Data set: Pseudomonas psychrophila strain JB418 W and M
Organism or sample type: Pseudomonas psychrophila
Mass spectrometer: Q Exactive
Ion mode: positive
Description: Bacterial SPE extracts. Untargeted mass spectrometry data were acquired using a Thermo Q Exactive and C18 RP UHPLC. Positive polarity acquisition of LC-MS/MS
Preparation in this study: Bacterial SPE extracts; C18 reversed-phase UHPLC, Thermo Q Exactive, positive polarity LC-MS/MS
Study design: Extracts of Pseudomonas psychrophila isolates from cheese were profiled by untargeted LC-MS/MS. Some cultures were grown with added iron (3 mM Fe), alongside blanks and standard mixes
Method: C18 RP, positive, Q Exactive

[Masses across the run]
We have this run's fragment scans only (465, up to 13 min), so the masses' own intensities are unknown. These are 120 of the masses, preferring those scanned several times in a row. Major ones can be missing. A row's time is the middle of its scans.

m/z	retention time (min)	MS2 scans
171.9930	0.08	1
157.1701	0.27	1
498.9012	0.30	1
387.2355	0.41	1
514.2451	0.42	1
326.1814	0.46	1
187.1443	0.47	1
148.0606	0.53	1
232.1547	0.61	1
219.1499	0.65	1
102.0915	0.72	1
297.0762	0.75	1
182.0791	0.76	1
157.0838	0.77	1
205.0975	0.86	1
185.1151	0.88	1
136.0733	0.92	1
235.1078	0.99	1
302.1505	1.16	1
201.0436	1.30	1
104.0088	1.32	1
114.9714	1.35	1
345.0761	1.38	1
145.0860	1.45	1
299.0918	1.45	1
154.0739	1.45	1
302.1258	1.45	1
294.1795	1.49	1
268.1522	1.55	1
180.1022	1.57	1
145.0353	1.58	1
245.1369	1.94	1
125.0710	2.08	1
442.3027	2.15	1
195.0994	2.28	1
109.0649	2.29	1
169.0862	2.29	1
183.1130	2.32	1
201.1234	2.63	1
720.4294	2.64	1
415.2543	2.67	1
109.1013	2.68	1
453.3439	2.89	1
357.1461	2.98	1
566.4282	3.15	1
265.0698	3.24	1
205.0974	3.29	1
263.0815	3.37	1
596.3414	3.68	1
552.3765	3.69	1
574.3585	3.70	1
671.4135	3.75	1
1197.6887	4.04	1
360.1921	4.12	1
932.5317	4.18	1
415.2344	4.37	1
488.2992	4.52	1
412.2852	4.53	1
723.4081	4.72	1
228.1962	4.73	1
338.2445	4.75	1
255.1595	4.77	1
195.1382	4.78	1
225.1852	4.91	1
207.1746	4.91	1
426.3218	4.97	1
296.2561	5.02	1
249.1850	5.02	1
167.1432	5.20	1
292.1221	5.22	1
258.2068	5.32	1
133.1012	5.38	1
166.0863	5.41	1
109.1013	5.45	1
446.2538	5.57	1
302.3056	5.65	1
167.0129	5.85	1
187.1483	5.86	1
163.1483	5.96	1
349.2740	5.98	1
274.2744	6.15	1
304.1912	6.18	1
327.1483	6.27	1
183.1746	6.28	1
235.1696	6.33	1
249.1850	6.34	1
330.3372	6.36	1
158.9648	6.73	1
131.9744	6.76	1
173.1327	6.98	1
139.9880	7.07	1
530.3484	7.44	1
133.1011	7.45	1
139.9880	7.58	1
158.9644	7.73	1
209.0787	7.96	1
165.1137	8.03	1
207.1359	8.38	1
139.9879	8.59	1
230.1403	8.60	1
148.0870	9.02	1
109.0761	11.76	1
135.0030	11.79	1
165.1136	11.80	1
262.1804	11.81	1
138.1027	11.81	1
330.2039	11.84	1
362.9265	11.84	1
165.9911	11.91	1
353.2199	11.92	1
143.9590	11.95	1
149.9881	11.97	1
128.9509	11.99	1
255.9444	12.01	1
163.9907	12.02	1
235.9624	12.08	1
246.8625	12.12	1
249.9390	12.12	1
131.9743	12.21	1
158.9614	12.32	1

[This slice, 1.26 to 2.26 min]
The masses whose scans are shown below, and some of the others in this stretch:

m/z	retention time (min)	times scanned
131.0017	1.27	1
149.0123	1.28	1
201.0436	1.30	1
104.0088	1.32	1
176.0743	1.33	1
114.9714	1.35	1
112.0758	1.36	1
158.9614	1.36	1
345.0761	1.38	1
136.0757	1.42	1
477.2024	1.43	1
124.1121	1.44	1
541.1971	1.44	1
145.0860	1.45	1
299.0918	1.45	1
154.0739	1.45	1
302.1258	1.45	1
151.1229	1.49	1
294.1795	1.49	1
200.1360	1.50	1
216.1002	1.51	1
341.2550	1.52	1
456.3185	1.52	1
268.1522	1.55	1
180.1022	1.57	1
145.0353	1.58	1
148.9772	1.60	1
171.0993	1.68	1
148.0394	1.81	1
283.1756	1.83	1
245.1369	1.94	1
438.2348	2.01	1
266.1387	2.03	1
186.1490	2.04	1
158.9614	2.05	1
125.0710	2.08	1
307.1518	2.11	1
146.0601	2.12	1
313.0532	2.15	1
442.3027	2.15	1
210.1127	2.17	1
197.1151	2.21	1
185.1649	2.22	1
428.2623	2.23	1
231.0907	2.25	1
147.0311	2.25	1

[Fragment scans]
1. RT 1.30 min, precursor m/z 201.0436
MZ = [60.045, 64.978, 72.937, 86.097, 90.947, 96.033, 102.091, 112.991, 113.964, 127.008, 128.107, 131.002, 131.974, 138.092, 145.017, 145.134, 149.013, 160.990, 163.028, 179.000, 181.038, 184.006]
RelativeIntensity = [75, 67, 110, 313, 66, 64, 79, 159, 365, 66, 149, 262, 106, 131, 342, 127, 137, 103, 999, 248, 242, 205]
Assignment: Neutral losses: HF to 181.038. No confident formula. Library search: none.

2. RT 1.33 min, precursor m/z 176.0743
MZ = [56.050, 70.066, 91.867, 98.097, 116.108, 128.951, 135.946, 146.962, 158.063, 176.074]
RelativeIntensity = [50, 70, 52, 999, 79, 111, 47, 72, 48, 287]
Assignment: Ion formula C7H14NO2S+; adduct and structure open. Confidence 0.94.

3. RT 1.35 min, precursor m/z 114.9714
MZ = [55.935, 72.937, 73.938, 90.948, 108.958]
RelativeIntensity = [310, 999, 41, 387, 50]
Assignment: Likely inorganic or metal-containing ion. Confidence 0.80.

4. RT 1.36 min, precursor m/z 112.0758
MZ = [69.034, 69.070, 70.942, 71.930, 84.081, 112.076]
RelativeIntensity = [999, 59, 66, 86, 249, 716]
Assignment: Ion formula C6H10NO+; adduct and structure open. Confidence 1.00. Class: Pyrrolidines.

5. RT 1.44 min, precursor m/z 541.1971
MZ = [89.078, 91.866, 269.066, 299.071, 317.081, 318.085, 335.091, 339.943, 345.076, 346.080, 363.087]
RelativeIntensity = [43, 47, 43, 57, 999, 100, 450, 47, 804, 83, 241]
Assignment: Ranked ion formulas (unconfirmed): C31H29N2O7+ 0.39. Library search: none.

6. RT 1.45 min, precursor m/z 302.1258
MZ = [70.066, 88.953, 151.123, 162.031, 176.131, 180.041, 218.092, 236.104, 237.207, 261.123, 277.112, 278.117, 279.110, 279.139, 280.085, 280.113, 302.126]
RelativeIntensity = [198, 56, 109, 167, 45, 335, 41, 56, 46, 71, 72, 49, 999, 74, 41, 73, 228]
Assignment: Small ions: 151.123 C9H15N2+, 70.066 C4H8N+. No confident formula. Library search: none.

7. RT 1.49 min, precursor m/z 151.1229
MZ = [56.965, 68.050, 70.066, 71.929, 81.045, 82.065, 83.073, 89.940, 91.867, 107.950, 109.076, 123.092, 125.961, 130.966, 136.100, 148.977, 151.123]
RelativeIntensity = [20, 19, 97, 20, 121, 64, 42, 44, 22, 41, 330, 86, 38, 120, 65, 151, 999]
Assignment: Neutral losses: C2H4 to 123.092, C3H6 to 109.076. Ion formula probably C9H15N2+. This spectrum alone may not be enough to confirm it. Confidence 0.63.

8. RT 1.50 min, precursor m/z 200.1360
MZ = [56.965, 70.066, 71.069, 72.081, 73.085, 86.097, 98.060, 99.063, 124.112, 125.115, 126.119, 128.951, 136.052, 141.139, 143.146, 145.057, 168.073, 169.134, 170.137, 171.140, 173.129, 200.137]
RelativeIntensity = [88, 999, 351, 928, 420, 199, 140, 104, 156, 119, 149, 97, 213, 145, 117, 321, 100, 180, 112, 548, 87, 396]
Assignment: Small ions: 141.139 C8H17N2+, 124.112 C8H14N+, 86.097 C5H12N+, 72.081 C4H10N+. No confident formula. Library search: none.

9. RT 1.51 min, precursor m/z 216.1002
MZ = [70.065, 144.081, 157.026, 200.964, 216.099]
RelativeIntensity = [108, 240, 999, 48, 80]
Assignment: Neutral losses: C3H9N to 157.026. Ion formula probably C11H15NNaO2+. A better scan would help confirm this. Confidence 0.80.

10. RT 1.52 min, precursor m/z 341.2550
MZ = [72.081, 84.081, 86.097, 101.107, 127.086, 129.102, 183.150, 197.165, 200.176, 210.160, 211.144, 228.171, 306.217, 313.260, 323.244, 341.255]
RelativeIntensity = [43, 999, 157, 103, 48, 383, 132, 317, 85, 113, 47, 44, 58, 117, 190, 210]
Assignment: Ion formula C17H33N4O3+; adduct and structure open. Confidence 0.99. Class: Carboxylic acids and derivatives.

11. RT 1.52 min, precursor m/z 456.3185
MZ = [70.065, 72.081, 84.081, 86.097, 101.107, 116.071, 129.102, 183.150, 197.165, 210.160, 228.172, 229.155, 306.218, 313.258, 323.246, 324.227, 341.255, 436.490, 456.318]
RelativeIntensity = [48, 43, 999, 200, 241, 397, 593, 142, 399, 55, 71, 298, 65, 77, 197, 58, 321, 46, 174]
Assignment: Ion C22H42N5O5+, likely [M+H]+ of C22H41N5O5; structure open. Confidence 0.96.
Possible structures for C22H41N5O5 [M+H]+ (probability):
- CC(C)CC(NC(=O)C(NC(=O)C(N)CCCCN)C(C)C)C(=O)N1CCCC1C(=O)O (in silico): 0.09
- CCC(C)C(NC(=O)C(NC(=O)C(N)CCCCN)C(C)C)C(=O)N1CCCC1C(=O)O (in silico): 0.03
- other: 0.88

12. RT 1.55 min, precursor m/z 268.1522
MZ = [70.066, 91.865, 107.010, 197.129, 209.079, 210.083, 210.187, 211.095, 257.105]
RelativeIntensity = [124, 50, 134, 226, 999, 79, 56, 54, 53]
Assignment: Neutral losses: C3H9N to 209.079. Tentatively the lipid CAR 5:0 (C12H23NO4, [M+Na]+). Confidence 0.58.

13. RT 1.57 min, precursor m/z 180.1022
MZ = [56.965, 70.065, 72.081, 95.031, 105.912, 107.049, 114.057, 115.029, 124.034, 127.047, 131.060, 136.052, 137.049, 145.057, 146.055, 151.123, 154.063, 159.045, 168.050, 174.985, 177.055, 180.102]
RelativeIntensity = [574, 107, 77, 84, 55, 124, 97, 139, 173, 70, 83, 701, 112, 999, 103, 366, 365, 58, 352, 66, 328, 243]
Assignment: Ion formula probably C10H14NO2+. Much of the strong signal is not assigned to this ion.

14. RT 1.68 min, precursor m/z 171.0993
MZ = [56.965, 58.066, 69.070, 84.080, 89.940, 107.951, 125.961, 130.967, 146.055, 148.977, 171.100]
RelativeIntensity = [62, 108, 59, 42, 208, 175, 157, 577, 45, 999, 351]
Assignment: No confident formula. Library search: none.

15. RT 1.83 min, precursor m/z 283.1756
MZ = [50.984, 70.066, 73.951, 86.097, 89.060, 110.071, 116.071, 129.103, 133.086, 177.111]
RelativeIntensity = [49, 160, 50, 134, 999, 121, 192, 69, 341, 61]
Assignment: Small ions: 133.086 C6H13O3+, 116.071 C5H10NO2+, 89.060 C4H9O2+, 86.097 C5H12N+, 70.066 C4H8N+. No confident formula. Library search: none.

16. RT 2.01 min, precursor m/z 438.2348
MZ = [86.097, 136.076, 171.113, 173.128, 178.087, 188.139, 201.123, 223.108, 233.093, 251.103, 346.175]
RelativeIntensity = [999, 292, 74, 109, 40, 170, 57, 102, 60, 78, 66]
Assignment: Ion C20H32N5O6+, likely [M+H]+ of C20H31N5O6; structure open. Confidence 1.00. Class: Polypeptides.

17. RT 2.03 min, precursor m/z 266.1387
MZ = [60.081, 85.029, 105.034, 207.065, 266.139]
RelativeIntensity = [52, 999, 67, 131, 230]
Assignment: Ion formula C14H20NO4+; adduct and structure open. Confidence 1.00.

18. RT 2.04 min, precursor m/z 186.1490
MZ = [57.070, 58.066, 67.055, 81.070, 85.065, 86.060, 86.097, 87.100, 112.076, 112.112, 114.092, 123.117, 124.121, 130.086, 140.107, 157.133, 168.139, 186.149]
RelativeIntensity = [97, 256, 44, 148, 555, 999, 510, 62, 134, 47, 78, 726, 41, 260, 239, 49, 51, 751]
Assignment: Ion formula C10H20NO2+; adduct and structure open. Confidence 1.00.

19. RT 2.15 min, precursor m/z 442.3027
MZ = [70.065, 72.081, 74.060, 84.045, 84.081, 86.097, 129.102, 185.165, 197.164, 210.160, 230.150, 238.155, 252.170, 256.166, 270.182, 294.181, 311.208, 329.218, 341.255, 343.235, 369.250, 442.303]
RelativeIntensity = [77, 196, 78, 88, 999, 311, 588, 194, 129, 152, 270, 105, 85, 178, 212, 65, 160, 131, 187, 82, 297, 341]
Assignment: Small ions: 129.102 C6H13N2O+, 86.097 C5H12N+, 84.081 C5H10N+, 84.045 C4H6NO+, 72.081 C4H10N+. Ranked ion formulas (unconfirmed): C21H40N5O5+ 0.44. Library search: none.

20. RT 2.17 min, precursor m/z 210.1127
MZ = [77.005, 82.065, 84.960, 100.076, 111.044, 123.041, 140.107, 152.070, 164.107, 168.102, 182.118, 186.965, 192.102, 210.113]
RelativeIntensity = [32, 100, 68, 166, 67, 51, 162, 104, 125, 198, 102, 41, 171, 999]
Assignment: Ion formula C11H16NO3+; adduct and structure open. Confidence 0.99.

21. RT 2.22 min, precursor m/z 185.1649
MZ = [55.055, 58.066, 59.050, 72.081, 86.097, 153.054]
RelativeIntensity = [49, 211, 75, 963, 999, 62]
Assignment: Ion formula C10H21N2O+; adduct and structure open. Confidence 0.99.

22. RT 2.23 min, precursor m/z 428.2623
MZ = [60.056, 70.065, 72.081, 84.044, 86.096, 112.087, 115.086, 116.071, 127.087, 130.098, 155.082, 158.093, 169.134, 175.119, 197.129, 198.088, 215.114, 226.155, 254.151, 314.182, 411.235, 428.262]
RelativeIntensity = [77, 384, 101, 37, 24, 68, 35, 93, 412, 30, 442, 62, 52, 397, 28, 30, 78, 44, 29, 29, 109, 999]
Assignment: Ion C18H34N7O5+, likely [M+H]+ of C18H33N7O5; structure open. Confidence 0.99. Class: Polypeptides.

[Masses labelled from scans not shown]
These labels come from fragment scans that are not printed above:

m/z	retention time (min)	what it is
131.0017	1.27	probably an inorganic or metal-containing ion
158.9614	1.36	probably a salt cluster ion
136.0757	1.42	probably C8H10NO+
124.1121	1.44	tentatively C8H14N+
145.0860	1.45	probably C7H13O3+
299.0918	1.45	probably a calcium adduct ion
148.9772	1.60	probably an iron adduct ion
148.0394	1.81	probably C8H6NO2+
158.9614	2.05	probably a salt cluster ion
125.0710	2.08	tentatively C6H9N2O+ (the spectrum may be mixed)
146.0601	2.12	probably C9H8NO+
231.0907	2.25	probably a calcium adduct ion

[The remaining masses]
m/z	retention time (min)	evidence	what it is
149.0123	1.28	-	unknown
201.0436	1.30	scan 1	unknown
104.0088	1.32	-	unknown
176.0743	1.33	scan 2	C7H14NO2S+
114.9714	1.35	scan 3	probably an inorganic or metal-containing ion
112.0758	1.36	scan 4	C6H10NO+
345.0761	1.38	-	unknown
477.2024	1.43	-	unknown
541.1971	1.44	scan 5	unknown
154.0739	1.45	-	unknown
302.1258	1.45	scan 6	unknown
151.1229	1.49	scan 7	tentatively C9H15N2+
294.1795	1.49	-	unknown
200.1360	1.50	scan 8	unknown
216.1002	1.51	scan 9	tentatively C11H15NNaO2+
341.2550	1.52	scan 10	C17H33N4O3+
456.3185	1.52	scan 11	probably C22H41N5O5 [M+H]+
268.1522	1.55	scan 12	tentatively CAR 5:0, C12H23NO4 [M+Na]+
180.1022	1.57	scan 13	tentatively C10H14NO2+ (the spectrum may be mixed)
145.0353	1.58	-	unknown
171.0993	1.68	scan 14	unknown
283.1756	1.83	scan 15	unknown
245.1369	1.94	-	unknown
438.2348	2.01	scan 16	probably C20H31N5O6 [M+H]+
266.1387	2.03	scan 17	C14H20NO4+
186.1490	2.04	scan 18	C10H20NO2+
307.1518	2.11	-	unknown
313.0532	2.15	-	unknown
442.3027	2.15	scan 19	unknown
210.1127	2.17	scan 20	C11H16NO3+
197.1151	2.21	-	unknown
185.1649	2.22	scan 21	C10H21N2O+
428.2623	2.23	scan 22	probably C18H33N7O5 [M+H]+
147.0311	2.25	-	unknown